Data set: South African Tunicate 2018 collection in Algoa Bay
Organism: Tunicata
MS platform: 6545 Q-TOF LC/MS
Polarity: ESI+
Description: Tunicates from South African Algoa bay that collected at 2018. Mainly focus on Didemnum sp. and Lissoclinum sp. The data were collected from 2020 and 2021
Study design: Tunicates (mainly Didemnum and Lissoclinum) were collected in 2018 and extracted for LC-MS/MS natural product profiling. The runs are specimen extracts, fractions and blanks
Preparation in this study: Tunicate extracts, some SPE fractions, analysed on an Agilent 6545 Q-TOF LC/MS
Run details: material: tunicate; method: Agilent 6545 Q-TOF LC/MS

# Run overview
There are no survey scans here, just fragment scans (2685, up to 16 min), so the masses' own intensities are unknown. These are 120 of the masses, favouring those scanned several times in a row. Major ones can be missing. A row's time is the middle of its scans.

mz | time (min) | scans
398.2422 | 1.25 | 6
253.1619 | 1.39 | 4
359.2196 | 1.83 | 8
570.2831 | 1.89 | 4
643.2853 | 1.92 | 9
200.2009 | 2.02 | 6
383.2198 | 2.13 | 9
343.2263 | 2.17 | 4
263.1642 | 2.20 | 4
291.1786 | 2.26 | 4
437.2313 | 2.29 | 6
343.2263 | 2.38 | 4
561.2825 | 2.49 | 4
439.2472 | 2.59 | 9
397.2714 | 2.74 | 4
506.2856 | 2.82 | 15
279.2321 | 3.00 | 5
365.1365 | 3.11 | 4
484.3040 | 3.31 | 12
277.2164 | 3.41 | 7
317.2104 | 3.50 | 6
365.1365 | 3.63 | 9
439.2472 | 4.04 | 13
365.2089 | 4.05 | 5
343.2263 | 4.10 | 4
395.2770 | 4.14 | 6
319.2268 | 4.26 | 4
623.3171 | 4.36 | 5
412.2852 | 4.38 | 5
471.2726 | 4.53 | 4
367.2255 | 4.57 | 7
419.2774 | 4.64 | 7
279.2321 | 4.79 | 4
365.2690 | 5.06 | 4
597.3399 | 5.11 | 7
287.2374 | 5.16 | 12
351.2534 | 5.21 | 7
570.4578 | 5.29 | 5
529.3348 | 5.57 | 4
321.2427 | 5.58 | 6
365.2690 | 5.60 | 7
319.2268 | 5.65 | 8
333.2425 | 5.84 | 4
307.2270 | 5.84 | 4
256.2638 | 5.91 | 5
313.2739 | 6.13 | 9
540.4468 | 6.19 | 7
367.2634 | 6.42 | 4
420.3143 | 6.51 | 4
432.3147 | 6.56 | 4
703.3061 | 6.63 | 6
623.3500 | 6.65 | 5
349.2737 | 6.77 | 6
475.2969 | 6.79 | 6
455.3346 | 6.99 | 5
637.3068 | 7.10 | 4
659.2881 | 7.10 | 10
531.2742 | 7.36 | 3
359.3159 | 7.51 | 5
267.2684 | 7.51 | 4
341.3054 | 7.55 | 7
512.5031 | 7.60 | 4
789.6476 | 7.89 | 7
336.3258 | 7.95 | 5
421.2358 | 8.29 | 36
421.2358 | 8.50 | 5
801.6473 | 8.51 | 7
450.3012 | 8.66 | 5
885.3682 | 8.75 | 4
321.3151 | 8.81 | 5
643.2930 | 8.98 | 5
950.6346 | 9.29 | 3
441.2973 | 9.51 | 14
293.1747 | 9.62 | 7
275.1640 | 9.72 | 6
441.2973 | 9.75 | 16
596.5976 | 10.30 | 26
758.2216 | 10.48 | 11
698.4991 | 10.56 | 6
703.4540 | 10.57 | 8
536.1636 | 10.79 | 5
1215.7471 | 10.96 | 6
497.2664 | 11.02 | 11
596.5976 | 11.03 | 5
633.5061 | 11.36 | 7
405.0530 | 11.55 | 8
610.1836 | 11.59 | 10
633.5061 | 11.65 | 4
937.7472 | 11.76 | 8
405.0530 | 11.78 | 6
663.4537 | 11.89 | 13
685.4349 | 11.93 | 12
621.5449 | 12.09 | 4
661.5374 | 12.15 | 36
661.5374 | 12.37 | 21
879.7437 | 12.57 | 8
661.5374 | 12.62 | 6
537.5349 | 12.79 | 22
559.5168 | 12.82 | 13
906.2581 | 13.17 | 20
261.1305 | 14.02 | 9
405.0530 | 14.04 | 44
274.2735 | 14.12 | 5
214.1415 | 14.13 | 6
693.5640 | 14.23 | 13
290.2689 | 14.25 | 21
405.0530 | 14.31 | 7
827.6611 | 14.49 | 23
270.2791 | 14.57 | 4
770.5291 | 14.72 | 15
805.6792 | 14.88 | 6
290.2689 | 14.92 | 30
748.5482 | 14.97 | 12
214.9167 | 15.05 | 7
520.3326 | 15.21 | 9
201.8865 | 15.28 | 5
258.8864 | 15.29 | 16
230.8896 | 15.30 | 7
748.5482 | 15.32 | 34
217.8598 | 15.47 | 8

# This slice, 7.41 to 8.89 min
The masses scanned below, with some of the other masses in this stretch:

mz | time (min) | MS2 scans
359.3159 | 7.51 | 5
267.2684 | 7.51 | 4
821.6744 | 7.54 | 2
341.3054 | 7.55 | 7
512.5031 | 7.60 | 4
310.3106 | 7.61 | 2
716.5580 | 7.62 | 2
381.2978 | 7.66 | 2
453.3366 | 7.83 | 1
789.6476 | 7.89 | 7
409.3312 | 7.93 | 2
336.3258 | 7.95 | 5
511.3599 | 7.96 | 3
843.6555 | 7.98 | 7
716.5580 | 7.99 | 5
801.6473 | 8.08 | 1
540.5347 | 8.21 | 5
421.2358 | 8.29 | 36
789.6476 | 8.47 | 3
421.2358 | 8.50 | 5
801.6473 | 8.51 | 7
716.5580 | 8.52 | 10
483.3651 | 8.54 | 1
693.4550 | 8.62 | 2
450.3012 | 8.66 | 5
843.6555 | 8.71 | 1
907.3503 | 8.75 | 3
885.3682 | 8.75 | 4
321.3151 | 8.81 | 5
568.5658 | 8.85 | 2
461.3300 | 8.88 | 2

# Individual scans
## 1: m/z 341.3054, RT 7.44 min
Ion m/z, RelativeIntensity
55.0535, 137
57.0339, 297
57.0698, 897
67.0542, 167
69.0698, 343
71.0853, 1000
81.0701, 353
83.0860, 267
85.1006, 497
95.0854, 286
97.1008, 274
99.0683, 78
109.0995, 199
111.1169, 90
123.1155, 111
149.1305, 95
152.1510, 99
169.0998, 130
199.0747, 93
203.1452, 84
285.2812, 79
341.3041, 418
Composition C21H41O3+; not identified further. (p = 1.00). Likely class: Glycerolipids.
Peak formulas, by exact mass:
55.0535 C4H7+
57.0339 C3H5O+
57.0698 C4H9+
67.0542 C5H7+
69.0698 C5H9+
71.0853 C5H11+
81.0701 C6H9+
83.0860 C6H11+
85.1006 C6H13+
95.0854 C7H11+
97.1008 C7H13+
111.1169 C8H15+
341.3041 C21H41O3+ (precursor)

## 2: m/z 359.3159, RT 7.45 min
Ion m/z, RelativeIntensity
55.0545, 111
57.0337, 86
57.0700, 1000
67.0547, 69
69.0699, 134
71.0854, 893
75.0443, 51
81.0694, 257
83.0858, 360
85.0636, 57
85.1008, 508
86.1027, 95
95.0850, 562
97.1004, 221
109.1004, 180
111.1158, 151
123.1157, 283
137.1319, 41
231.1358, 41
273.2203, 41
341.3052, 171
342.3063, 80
[M+H]+ of MG 18:0, C21H42O4; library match, given at the level the spectrum supports. Compound class: monoacylglycerol.
Peak formulas, by exact mass:
55.0545 C4H7+
57.0337 C3H5O+
57.0700 C4H9+
67.0547 C5H7+
69.0699 C5H9+
71.0854 C5H11+
75.0443 C3H7O2+
81.0694 C6H9+
83.0858 C6H11+
85.1008 C6H13+
95.0850 C7H11+
97.1004 C7H13+
109.1004 C8H13+
111.1158 C8H15+
137.1319 C10H17+
341.3052 C21H41O3+ (H2O lost)

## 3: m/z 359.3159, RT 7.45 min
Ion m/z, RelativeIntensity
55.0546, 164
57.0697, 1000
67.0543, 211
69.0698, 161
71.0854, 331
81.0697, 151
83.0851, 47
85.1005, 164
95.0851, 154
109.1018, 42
Lipid MG 18:0 (C21H42O4, [M+H]+); chains and positions are not fixed. (p = 0.94).
Peak formulas, by exact mass:
55.0546 C4H7+
57.0697 C4H9+
67.0543 C5H7+
69.0698 C5H9+
71.0854 C5H11+
81.0697 C6H9+
83.0851 C6H11+
85.1005 C6H13+
95.0851 C7H11+
109.1018 C8H13+

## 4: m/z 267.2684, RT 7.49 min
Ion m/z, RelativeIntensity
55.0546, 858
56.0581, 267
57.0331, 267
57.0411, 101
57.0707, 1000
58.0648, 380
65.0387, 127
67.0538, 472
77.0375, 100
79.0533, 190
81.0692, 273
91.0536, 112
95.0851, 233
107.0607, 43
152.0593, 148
Composition C18H35O+; not identified further. (p = 1.00).
Peak formulas, by exact mass:
55.0546 C4H7+
57.0331 C3H5O+
57.0707 C4H9+
65.0387 C5H5+
67.0538 C5H7+
79.0533 C6H7+
81.0692 C6H9+
95.0851 C7H11+

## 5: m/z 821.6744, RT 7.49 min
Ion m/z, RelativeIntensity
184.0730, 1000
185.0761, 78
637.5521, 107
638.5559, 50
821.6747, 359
Composition C45H94N2O8P+; not identified further. (p = 0.99). Likely class: Glycerophospholipids.
Peak formulas, by exact mass:
184.0730 C5H15NO4P+
637.5521 C36H78O6P+
821.6747 C45H94N2O8P+ (precursor)

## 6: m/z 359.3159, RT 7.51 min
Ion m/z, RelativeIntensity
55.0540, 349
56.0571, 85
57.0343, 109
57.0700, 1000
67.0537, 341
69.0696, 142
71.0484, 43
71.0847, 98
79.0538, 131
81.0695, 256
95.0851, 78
Tentative: MG 18:0 (C21H42O4, [M+H]+). Compound class: monoacylglycerol.
Peak formulas, by exact mass:
55.0540 C4H7+
57.0343 C3H5O+
57.0700 C4H9+
67.0537 C5H7+
69.0696 C5H9+
71.0484 C4H7O+
71.0847 C5H11+
79.0538 C6H7+
81.0695 C6H9+
95.0851 C7H11+

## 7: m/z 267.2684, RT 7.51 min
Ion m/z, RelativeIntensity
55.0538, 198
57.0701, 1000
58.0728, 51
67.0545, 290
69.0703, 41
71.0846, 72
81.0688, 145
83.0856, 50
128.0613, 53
Composition C18H35O+; not identified further. (p = 1.00).
Peak formulas, by exact mass:
55.0538 C4H7+
57.0701 C4H9+
67.0545 C5H7+
69.0703 C5H9+
71.0846 C5H11+
83.0856 C6H11+

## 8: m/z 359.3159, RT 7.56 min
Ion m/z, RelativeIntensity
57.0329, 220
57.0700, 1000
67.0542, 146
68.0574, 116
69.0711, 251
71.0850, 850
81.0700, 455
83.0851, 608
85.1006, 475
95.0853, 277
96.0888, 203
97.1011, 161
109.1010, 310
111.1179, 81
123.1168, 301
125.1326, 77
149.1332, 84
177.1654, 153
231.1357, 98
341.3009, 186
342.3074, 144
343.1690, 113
[M+H]+ of MG 18:0, C21H42O4; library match, given at the level the spectrum supports. Branching and the place of the chain on the backbone are not determined. (monoacylglycerol).
Peak formulas, by exact mass:
57.0329 C3H5O+
57.0700 C4H9+
67.0542 C5H7+
71.0850 C5H11+
81.0700 C6H9+
83.0851 C6H11+
85.1006 C6H13+
95.0853 C7H11+
97.1011 C7H13+
109.1010 C8H13+
123.1168 C9H15+

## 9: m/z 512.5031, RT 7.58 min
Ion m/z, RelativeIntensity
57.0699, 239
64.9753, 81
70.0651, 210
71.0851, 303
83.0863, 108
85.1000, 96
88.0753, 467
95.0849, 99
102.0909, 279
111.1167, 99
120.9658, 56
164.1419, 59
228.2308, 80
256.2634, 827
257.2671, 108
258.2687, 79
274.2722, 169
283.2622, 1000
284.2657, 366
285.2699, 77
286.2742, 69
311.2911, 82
Composition C32H66NO3+; not identified further. (p = 0.99).
Peak formulas, by exact mass:
57.0699 C4H9+
70.0651 C4H8N+
71.0851 C5H11+
83.0863 C6H11+
88.0753 C4H10NO+
95.0849 C7H11+
102.0909 C5H12NO+
111.1167 C8H15+
228.2308 C14H30NO+
256.2634 C16H34NO+
283.2622 C18H35O2+
286.2742 C17H36NO2+

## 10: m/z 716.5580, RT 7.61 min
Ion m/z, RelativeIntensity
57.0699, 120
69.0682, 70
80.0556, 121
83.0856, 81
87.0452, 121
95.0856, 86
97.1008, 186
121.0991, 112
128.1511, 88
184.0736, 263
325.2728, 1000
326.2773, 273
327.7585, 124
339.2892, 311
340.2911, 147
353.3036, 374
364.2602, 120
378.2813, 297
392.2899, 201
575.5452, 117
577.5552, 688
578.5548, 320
Composition C40H79NO7P+; not identified further. (p = 0.99). Likely class: Glycerophospholipids.
Peak formulas, by exact mass:
57.0699 C4H9+
83.0856 C6H11+
95.0856 C7H11+
97.1008 C7H13+
184.0736 C5H15NO4P+
325.2728 C20H37O3+
339.2892 C21H39O3+
353.3036 C22H41O3+
364.2602 C18H39NO4P+
392.2899 C24H40O4+•
577.5552 C38H73O3+

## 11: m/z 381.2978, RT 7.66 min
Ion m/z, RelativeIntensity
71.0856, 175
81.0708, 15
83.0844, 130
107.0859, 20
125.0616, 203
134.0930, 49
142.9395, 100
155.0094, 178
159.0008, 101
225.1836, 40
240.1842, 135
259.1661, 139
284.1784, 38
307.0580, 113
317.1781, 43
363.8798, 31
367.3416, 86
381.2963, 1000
Composition C21H42NaO4+; not identified further. Another ion of the same compound would help confirm this.

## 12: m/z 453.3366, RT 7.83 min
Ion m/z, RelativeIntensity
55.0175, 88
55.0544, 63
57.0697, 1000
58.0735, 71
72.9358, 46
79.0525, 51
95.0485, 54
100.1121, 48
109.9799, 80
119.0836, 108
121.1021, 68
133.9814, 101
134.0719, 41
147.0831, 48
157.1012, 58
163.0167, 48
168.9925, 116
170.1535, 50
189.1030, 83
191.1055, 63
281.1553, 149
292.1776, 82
Ion formula probably C30H45O3+. (p = 0.80).
Peak formulas, by exact mass:
55.0175 C3H3O+
55.0544 C4H7+
57.0697 C4H9+
95.0485 C6H7O+
157.1012 C12H13+
191.1055 C12H15O2+

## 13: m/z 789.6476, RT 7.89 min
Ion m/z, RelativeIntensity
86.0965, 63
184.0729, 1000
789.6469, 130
Ion formula probably C44H90N2O7P+. (p = 0.78).
Peak formulas, by exact mass:
86.0965 C5H12N+
184.0729 C5H15NO4P+
789.6469 C44H90N2O7P+ (precursor)

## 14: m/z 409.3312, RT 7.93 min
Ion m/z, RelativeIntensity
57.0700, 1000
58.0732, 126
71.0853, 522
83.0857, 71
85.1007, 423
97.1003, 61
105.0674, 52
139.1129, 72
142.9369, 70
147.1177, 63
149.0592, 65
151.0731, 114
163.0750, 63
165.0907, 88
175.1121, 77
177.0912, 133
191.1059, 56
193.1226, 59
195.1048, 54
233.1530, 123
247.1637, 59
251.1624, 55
Ion formula probably C25H45O4+. A better scan would help confirm this. (p = 0.79).
Peak formulas, by exact mass:
57.0700 C4H9+
71.0853 C5H11+
83.0857 C6H11+
85.1007 C6H13+
97.1003 C7H13+
149.0592 C9H9O2+
163.0750 C10H11O2+
165.0907 C10H13O2+
175.1121 C12H15O+
177.0912 C11H13O2+
191.1059 C12H15O2+
193.1226 C12H17O2+

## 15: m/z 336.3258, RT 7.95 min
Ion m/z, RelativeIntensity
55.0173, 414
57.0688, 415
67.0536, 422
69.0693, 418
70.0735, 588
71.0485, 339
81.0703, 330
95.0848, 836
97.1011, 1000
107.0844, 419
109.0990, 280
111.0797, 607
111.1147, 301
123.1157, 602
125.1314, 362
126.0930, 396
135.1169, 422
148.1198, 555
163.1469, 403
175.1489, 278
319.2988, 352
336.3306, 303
Composition C22H42NO+; not identified further.

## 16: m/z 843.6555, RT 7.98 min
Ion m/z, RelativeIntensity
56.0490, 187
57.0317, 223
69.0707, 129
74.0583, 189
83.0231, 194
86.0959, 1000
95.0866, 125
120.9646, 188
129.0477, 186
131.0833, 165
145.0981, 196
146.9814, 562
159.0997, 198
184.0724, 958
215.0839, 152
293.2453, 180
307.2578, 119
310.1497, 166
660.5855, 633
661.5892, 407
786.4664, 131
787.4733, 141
Ion formula probably C45H93N2NaO8P+. A better scan would help confirm this. (p = 0.84).
Peak formulas, by exact mass:
56.0490 C3H6N+
69.0707 C5H9+
83.0231 C3H3N2O+
86.0959 C5H12N+
146.9814 C2H5NaO4P+
293.2453 C17H34NaO2+
307.2578 C15H35N2O4+

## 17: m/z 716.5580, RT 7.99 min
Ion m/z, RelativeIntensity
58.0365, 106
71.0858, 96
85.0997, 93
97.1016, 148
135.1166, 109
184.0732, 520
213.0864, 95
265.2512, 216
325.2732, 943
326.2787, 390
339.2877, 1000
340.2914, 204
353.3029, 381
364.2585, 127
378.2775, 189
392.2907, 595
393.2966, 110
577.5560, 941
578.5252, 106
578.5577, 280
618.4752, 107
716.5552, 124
Lipid: PC O-32:2 (C40H78NO7P, [M+H]+).
Peak formulas, by exact mass:
71.0858 C5H11+
97.1016 C7H13+
135.1166 C10H15+
184.0732 C5H15NO4P+
265.2512 C18H33O+
325.2732 C20H37O3+
339.2877 C21H39O3+
353.3029 C22H41O3+
392.2907 C20H43NO4P+
577.5560 C38H73O3+
578.5252 C33H73NO4P+
618.4752 C38H67O4P+•
716.5552 C40H79NO7P+ (precursor)

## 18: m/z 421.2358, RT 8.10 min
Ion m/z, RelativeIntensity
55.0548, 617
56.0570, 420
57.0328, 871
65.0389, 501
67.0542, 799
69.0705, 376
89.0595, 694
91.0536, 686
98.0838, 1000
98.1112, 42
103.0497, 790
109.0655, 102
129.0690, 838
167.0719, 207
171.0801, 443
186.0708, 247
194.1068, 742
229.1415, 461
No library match. No confident formula. Small ions: 129.0690 C10H9+, 109.0655 C7H9O+, 103.0497 C3H7N2O2+, 91.0536 C7H7+, 89.0595 C4H9O2+, 69.0705 C5H9+, 67.0542 C5H7+, 65.0389 C5H5+, 57.0328 C3H5O+, 55.0548 C4H7+.

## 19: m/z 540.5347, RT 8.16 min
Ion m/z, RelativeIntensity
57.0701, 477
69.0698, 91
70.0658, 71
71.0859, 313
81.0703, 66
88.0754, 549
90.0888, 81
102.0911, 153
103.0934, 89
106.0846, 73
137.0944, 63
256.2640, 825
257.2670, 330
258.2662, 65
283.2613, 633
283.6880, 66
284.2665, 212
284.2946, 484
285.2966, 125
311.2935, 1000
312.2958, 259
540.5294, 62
Composition C34H70NO3+; not identified further. (p = 0.95). Likely class: Fatty Acyls.
Peak formulas, by exact mass:
57.0701 C4H9+
69.0698 C5H9+
70.0658 C4H8N+
71.0859 C5H11+
81.0703 C6H9+
88.0754 C4H10NO+
102.0911 C5H12NO+
256.2640 C16H34NO+
284.2946 C18H38NO+
311.2935 C20H39O2+
540.5294 C34H70NO3+ (precursor)

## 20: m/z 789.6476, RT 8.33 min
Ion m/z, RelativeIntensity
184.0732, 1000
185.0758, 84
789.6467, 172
Ion formula probably C44H90N2O7P+. (p = 0.78).
Peak formulas, by exact mass:
184.0732 C5H15NO4P+
789.6467 C44H90N2O7P+ (precursor)

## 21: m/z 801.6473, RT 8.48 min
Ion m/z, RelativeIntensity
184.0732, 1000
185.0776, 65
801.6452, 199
Ion formula probably C45H90N2O7P+. (p = 0.75).
Peak formulas, by exact mass:
184.0732 C5H15NO4P+
801.6452 C45H90N2O7P+ (precursor)

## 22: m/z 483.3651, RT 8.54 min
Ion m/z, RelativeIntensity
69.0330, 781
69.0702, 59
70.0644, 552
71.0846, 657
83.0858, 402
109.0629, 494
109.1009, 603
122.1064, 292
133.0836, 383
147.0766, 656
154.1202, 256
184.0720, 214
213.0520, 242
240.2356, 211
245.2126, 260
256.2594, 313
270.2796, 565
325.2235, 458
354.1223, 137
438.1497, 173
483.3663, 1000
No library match. No confident formula. Small ions: 109.1009 C8H13+, 83.0858 C6H11+, 71.0846 C5H11+, 70.0644 C4H8N+, 69.0702 C5H9+.

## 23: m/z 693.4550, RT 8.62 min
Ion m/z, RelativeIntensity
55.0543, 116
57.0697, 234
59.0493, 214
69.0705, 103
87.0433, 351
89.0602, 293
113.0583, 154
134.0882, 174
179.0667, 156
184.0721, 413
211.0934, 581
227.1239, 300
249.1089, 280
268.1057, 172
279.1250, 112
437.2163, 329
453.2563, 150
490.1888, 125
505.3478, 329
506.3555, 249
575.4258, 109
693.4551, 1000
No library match. No confident formula. Small ions: 89.0602 C4H9O2+, 87.0433 C4H7O2+, 69.0705 C5H9+, 59.0493 C3H7O+, 57.0697 C4H9+, 55.0543 C4H7+.

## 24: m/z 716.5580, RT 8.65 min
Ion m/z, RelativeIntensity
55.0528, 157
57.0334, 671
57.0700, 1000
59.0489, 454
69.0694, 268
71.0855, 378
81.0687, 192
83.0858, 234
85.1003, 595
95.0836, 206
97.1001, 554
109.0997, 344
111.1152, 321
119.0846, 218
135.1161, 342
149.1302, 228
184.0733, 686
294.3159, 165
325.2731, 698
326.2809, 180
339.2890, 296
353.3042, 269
Lipid: PC O-32:2 (C40H78NO7P, [M+H]+).
Peak formulas, by exact mass:
57.0334 C3H5O+
57.0700 C4H9+
59.0489 C3H7O+
69.0694 C5H9+
71.0855 C5H11+
83.0858 C6H11+
85.1003 C6H13+
97.1001 C7H13+
119.0846 C9H11+
135.1161 C10H15+
184.0733 C5H15NO4P+
294.3159 C20H40N+
325.2731 C20H37O3+
339.2890 C21H39O3+
353.3042 C22H41O3+

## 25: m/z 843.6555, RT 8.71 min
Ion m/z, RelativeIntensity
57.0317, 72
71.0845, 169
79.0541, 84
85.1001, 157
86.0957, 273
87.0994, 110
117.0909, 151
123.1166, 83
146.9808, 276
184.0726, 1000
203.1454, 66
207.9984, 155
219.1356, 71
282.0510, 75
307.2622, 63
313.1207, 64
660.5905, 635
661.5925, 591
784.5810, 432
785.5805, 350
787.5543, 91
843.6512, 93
Ion formula probably C45H93N2NaO8P+. (p = 0.85).
Peak formulas, by exact mass:
71.0845 C5H11+
79.0541 C6H7+
86.0957 C5H12N+
117.0909 C6H13O2+
123.1166 C9H15+
207.9984 C3H8NNaO6P+
784.5810 C42H84NNaO8P+ (C3H9N lost)
785.5805 C41H83N2NaO8P+ (C4H10 lost)
843.6512 C45H93N2NaO8P+ (precursor)

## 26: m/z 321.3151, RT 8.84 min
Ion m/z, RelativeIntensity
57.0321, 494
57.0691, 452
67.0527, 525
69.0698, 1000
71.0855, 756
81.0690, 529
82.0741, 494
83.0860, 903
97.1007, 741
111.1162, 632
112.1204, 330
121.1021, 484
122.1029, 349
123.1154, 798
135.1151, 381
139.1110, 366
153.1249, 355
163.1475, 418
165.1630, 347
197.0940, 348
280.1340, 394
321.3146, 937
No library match. No confident formula. Small ions: 165.1630 C12H21+, 163.1475 C12H19+, 111.1162 C8H15+, 97.1007 C7H13+, 83.0860 C6H11+, 81.0690 C6H9+, 71.0855 C5H11+, 69.0698 C5H9+, 57.0691 C4H9+.

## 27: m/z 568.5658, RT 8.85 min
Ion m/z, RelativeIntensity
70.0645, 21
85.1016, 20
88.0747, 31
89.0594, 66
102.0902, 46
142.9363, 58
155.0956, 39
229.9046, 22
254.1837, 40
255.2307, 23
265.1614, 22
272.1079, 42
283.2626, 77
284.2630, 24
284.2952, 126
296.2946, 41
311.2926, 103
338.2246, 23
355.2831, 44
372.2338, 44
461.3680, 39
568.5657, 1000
Ion formula probably C36H74NO3+.

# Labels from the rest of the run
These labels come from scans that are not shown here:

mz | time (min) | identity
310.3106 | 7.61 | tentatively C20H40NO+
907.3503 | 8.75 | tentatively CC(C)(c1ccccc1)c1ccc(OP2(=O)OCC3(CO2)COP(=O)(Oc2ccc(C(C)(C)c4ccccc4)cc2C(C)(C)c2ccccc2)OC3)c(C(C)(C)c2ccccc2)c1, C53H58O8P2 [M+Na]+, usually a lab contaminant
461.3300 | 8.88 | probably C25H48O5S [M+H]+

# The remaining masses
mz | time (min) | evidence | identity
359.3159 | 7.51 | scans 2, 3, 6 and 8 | putatively MG 18:0, C21H42O4 [M+H]+
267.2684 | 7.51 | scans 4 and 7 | C18H35O+
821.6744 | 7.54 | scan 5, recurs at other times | C45H94N2O8P+ (perhaps background, or a peak's tail)
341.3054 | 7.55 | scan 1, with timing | probably [M+H-H2O]+ of the molecule that gives 359.3159 (putatively MG 18:0)
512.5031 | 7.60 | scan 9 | C32H66NO3+
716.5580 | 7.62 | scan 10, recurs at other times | C40H79NO7P+ (perhaps background, or a peak's tail)
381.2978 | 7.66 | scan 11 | probably C21H42NaO4+
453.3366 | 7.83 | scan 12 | tentatively C30H45O3+
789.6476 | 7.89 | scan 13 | tentatively C44H90N2O7P+
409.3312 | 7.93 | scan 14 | tentatively C25H45O4+
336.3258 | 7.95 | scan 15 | probably C22H42NO+
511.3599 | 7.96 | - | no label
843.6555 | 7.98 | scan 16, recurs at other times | tentatively C45H93N2NaO8P+ (perhaps background, or a peak's tail)
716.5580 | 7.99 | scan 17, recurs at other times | PC O-32:2, C40H78NO7P [M+H]+ (perhaps background, or a peak's tail)
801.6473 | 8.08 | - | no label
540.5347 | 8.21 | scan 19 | C34H70NO3+
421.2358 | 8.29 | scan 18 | no label
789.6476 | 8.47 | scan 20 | tentatively C44H90N2O7P+
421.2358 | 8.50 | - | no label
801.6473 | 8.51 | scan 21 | tentatively C45H90N2O7P+
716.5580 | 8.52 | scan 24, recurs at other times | PC O-32:2, C40H78NO7P [M+H]+ (perhaps background, or a peak's tail)
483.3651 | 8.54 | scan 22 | no label
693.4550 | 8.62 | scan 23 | no label
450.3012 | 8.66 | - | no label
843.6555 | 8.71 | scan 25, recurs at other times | tentatively C45H93N2NaO8P+ (perhaps background, or a peak's tail)
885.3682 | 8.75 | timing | probably [M+H]+ of the molecule that gives 907.3503 (C53H58O8P2), usually a lab contaminant
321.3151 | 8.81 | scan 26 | no label
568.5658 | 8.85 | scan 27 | tentatively C36H74NO3+

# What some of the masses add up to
- At 7.51 min, 2 masses probably come from one molecule, putatively MG 18:0 (C21H42O4): 359.3159 [M+H]+ and 341.3054 [M+H-H2O]+.
- At 8.75 min, 2 masses probably come from one molecule, tentatively CC(C)(c1ccccc1)c1ccc(OP2(=O)OCC3(CO2)COP(=O)(Oc2ccc(C(C)(C)c4ccccc4)cc2C(C)(C)c2ccccc2)OC3)c(C(C)(C)c2ccccc2)c1 (C53H58O8P2), usually a lab contaminant: 907.3503 [M+Na]+ and 885.3682 [M+H]+.